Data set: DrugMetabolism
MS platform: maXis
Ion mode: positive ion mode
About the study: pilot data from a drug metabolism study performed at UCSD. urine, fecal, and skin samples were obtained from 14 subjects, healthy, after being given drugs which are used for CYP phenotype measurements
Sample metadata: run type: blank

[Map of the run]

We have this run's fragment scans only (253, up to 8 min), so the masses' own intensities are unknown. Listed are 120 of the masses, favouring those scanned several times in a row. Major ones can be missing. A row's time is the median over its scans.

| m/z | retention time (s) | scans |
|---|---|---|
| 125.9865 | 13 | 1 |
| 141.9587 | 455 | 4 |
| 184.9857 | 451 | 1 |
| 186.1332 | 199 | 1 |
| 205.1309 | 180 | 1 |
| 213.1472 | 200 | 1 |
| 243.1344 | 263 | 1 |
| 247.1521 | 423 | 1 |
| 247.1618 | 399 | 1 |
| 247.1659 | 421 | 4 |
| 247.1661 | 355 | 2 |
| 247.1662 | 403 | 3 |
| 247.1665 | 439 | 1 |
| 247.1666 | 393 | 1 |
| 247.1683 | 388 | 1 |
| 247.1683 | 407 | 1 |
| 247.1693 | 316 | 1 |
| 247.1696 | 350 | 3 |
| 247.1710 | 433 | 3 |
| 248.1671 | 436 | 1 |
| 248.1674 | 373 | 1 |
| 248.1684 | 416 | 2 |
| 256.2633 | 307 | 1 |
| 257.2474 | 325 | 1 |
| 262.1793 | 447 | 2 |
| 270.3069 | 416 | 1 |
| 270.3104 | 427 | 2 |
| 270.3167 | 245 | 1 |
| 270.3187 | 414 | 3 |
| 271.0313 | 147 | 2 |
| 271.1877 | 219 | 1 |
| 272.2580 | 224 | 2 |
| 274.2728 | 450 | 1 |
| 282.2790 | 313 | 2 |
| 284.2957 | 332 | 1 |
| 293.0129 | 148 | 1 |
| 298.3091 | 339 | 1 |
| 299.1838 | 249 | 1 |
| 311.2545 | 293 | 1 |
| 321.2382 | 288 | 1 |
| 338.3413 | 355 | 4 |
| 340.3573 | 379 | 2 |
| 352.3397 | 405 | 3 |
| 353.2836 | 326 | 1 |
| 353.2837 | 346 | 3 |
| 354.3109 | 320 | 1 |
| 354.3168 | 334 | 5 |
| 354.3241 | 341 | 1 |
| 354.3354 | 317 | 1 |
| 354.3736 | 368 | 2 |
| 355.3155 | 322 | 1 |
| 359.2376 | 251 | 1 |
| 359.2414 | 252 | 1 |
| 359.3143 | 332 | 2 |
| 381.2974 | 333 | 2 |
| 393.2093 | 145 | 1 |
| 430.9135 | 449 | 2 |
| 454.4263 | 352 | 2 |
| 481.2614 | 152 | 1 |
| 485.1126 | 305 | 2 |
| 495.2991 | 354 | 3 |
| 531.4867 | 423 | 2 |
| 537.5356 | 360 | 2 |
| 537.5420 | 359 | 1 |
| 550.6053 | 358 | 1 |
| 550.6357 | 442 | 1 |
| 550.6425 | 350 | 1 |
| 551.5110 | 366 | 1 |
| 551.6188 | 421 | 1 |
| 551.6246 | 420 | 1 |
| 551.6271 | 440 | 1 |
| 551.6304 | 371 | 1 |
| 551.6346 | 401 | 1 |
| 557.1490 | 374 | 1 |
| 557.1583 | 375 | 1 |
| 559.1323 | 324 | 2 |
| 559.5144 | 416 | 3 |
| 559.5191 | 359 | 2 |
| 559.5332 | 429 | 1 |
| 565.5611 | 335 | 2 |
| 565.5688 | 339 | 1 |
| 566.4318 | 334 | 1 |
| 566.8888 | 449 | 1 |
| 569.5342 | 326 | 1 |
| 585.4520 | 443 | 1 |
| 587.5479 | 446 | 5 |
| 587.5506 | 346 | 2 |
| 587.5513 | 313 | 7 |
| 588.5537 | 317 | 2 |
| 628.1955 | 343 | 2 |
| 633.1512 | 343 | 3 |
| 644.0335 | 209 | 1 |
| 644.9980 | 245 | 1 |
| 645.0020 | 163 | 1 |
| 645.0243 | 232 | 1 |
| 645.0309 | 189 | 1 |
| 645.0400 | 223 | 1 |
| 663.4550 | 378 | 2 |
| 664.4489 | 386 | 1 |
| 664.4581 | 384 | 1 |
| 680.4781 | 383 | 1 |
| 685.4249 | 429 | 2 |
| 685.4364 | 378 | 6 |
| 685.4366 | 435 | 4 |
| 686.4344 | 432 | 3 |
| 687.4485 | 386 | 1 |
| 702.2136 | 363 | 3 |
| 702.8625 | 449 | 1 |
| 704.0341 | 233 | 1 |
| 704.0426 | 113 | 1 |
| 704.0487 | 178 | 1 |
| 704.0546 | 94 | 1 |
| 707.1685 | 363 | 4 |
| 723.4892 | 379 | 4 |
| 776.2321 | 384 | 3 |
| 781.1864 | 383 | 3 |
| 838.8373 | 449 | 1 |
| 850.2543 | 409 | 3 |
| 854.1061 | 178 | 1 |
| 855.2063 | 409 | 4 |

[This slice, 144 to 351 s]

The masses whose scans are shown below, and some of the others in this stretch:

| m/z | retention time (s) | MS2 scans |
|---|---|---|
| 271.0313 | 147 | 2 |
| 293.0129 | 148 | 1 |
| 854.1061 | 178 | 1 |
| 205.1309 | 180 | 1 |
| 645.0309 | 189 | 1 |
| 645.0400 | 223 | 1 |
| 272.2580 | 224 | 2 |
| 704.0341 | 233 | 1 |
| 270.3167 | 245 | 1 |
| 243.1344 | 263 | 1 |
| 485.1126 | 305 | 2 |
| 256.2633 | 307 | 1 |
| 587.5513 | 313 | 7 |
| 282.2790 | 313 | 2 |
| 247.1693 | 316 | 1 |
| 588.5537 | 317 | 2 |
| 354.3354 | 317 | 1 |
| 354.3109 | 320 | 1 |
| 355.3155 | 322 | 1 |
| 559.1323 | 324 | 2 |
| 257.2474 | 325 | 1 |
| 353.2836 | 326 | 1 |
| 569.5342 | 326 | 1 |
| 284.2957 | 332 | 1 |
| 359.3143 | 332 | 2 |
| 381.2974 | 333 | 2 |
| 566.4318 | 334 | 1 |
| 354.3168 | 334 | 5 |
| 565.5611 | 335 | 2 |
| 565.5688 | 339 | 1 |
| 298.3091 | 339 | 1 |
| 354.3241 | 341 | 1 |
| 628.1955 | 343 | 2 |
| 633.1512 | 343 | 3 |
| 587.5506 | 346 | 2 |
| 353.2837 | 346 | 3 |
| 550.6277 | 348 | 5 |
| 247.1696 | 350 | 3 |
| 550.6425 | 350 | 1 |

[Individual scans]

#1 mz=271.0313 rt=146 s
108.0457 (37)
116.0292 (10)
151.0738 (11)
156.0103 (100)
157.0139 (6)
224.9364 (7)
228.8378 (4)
[M+H]+ of C9H10N4O2S2: sulfamethizole, Cc1nnc(NS(=O)(=O)c2ccc(N)cc2)s1. Class: Benzene and substituted derivatives.
Peak assignments:
- 156.0103 = C6H6NO2S+ from *S(=O)(=O)c1ccc(N)cc1
Structure candidates for C9H10N4O2S2 [M+H]+, most likely first:
- sulfamethizole, Cc1nnc(NS(=O)(=O)c2ccc(N)cc2)s1 (0.92)
- not listed (0.08)

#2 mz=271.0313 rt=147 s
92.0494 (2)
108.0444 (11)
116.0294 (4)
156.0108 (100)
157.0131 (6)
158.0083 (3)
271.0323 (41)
Level 2: sulfamethizole | C9H10N4O2S2 | [M+H]+ | S(=O)(=O)(Nc1nnc(C)s1)c1ccc(N)cc1. Belongs to Benzene and substituted derivatives.
Peak assignments:
- 271.0323 = precursor
- 158.0083 = C6H8NS2+
- 156.0108 = C6H6NO2S+ from *S(=O)(=O)c1ccc(N)cc1
- 108.0444 = C6H6NO+
- 92.0494 = C6H6N+ from *c1ccc(N)cc1

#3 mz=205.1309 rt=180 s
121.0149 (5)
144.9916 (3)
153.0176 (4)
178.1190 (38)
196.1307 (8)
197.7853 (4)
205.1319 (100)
Ion formula C10H18N2NaO+; adduct and structure open.
Peak assignments:
- 205.1319 = precursor
- 178.1190 = C9H17NNaO+ loss of HCN

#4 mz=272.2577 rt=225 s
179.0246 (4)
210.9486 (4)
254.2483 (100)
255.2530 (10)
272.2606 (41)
Ion formula C16H34NO2+; adduct and structure open.
Peak assignments:
- 254.2483 = C16H32NO+ loss of H2O
Structure candidates for C16H33NO2 [M+H]+, most likely first:
- 3-dehydrohexadecasphinganine, CCCCCCCCCCCCCC(=O)C(N)CO (0.12)
- not listed (0.88)

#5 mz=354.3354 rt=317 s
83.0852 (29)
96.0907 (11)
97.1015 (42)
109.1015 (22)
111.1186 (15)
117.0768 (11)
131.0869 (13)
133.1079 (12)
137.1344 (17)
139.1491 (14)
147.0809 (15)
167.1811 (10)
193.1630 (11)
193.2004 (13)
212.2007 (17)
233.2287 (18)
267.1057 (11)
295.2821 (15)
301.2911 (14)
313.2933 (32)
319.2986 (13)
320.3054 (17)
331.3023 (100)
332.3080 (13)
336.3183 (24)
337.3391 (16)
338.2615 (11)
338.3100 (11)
Tentative composition C22H44NO2+.

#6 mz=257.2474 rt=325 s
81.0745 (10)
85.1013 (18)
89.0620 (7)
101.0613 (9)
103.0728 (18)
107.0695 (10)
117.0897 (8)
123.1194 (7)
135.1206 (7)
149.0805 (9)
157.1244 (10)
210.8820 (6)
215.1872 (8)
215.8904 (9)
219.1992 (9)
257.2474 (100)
Likely formula C16H32O2 ([M+H]+, ion C16H33O2+).

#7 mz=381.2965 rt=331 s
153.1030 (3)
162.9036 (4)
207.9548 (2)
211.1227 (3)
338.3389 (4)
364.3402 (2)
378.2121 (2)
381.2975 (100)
Ion formula C21H42NaO4+; adduct and structure open. Another ion of the same compound would help confirm this.

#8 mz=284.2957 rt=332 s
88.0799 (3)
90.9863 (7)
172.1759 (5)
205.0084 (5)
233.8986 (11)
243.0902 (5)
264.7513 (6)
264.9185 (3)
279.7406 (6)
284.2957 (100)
Tentative composition C18H38NO+. This scan alone may not settle the call.

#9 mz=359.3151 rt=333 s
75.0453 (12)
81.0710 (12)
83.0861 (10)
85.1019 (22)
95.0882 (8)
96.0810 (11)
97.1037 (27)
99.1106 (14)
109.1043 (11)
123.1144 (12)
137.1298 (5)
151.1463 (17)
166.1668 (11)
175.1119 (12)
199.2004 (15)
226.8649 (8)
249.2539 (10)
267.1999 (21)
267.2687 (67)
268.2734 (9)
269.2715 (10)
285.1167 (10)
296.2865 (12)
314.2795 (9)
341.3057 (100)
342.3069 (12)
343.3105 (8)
Tentatively the lipid MG 18:0 (C21H42O4, [M+H]+).
Peak assignments:
- 341.3057 = C21H41O3+ loss of H2O
- 267.2687 = C18H35O+ loss of C3H8O3
- 249.2539 = C18H33+
- 151.1463 = C11H19+
- 85.1019 = C6H13+
- 83.0861 = C6H11+
- 81.0710 = C6H9+
- 75.0453 = C3H7O2+

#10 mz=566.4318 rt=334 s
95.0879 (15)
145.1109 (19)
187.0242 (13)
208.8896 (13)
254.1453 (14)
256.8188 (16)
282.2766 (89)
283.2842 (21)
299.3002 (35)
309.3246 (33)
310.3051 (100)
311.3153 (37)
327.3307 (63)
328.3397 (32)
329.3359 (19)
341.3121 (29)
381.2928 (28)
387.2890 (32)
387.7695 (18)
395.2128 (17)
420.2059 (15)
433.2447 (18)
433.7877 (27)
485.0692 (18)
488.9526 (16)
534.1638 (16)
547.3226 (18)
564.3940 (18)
Tentative composition C30H56N5O5+. This spectrum alone may not be enough to confirm it.
Peak assignments:
- 387.2890 = C25H39O3+
- 341.3121 = C20H41N2O2+
- 328.3397 = C18H42N5+
- 311.3153 = C18H39N4+
- 309.3246 = C20H41N2+
- 283.2842 = C16H35N4+
- 282.2766 = C18H36NO+
- 254.1453 = C7H20N5O5+
Structure candidates for C30H55N5O5 [M+H]+, most likely first:
- O=C1CCCCCNC(=O)CCCCCNC(=O)CCCCCNC(=O)CCCCCNC(=O)CCCCCN1 (0.20)
- not listed (0.80)

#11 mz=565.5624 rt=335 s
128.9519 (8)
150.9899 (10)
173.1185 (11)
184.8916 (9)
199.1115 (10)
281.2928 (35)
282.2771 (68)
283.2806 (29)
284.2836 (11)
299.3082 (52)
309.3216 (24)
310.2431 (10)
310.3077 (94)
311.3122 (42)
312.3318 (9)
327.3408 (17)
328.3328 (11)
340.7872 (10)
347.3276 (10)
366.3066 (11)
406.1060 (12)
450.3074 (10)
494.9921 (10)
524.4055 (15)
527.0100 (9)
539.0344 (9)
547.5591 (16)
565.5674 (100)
Ion formula C36H73N2O2+; adduct and structure open. This scan alone may not settle the call.

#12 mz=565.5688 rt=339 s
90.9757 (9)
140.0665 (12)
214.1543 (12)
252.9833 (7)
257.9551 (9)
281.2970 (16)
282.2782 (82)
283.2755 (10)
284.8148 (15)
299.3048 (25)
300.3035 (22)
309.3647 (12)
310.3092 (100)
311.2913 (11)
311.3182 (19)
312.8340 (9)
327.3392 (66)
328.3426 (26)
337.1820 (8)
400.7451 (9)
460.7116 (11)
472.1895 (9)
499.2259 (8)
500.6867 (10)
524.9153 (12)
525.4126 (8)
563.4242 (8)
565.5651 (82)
[M+H]+ of C36H72N2O2; a weak lead is N-[2-(hexadecanoylamino)ethyl]octadecanamide, CCCCCCCCCCCCCCCCCC(=O)NCCNC(=O)CCCCCCCCCCCCCCC or something close to it. This scan alone may not settle the call.
Peak assignments:
- 565.5651 = precursor
- 311.2913 = C20H39O2+
- 310.3092 = C20H40NO+
- 299.3048 = C18H39N2O+
- 283.2755 = C17H35N2O+
- 282.2782 = C18H36NO+

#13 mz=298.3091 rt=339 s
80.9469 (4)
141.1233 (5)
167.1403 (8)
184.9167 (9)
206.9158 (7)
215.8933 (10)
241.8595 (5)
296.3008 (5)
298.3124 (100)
Tentative composition C19H40NO+.

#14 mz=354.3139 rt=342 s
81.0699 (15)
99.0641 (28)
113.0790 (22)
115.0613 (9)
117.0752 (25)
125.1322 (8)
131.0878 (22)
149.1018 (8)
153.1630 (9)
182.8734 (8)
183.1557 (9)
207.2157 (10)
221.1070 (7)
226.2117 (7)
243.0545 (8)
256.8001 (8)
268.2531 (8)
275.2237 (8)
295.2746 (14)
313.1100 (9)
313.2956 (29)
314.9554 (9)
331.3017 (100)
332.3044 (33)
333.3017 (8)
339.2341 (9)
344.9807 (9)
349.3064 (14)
Fragments with one fitting formula: 153.1630 C11H21+, 125.1322 C9H17+, 81.0699 C6H9+.

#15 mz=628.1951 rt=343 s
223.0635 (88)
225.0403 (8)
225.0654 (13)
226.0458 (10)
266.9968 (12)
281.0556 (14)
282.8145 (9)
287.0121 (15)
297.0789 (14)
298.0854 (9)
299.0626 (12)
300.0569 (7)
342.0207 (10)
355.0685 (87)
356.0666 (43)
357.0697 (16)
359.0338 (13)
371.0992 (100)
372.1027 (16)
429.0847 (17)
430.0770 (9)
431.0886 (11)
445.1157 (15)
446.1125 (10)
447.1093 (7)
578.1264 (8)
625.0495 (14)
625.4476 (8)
Likely siloxane background ion.

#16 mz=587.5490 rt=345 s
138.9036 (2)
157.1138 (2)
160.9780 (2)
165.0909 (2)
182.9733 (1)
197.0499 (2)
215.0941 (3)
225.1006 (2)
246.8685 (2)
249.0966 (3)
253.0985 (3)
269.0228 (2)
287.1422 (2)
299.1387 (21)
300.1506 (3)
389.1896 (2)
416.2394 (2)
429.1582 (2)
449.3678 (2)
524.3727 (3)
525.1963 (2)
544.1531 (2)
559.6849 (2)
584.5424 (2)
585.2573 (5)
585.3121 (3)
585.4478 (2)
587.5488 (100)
Tentative composition C36H72N2NaO2+. Another ion of the same compound would help confirm this.

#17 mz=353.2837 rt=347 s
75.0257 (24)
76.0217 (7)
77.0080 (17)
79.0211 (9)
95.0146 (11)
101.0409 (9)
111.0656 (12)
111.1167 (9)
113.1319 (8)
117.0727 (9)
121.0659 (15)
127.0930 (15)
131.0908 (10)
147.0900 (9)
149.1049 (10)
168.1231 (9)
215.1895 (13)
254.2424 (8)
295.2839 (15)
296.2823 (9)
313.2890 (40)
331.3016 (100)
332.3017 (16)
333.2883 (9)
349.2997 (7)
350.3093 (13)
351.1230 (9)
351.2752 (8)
Fragments with one fitting formula: 113.1319 C8H17+, 111.1167 C8H15+.

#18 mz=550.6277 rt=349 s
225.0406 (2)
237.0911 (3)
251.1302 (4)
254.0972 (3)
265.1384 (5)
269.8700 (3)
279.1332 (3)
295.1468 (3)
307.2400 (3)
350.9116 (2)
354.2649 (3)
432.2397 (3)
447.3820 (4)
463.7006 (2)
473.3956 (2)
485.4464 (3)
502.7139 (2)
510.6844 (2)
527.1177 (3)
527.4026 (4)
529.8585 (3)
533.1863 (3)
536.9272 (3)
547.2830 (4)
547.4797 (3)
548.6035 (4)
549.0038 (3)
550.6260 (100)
Tentative composition C38H80N+. This scan alone may not settle the call.

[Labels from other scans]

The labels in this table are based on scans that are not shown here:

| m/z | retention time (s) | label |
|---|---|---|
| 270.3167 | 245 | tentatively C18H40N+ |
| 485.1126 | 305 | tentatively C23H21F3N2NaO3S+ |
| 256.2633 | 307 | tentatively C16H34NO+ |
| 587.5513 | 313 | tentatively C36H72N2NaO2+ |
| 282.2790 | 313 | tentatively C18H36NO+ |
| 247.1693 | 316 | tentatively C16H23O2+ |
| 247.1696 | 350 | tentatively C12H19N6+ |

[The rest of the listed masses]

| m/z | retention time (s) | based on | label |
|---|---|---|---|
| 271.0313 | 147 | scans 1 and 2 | sulfamethizole, C9H10N4O2S2 [M+H]+, often an added standard |
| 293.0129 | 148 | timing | probably [M+Na]+ of the molecule that gives 271.0313 (sulfamethizole), often an added standard |
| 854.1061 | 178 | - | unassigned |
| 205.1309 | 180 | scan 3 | C10H18N2NaO+ |
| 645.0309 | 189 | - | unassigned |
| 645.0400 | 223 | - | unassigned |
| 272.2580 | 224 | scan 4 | C16H34NO2+ |
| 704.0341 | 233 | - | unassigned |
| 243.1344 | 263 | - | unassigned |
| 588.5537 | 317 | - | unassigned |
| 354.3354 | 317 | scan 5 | tentatively C22H44NO2+ |
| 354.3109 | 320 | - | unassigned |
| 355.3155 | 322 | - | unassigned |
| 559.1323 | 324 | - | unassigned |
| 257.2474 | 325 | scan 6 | probably C16H32O2 [M+H]+ |
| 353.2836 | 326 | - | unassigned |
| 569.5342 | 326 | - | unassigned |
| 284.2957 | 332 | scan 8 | tentatively C18H38NO+ |
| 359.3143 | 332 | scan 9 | tentatively MG 18:0, C21H42O4 [M+H]+ |
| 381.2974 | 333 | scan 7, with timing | probably [M+Na]+ of the molecule that gives 359.3143 (tentatively MG 18:0) |
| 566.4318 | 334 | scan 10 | tentatively C30H56N5O5+ |
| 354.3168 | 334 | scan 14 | unassigned |
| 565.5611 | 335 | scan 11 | probably C36H73N2O2+ |
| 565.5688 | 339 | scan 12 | tentatively N-[2-(hexadecanoylamino)ethyl]octadecanamide or an isomer, C36H72N2O2 [M+H]+, usually a lab contaminant |
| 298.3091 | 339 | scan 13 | tentatively C19H40NO+ |
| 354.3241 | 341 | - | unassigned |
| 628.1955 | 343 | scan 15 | probably a siloxane background ion |
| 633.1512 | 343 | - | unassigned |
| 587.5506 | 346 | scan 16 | tentatively C36H72N2NaO2+ |
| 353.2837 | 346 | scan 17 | unassigned |
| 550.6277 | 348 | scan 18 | tentatively C38H80N+ |
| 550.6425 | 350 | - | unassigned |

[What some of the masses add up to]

- At 147 s, 2 masses probably come from one molecule, sulfamethizole (C9H10N4O2S2), often an added standard: 271.0313 [M+H]+ and 293.0129 [M+Na]+.
- At 332 s, 2 masses probably come from one molecule, tentatively MG 18:0 (C21H42O4): 359.3143 [M+H]+ and 381.2974 [M+Na]+.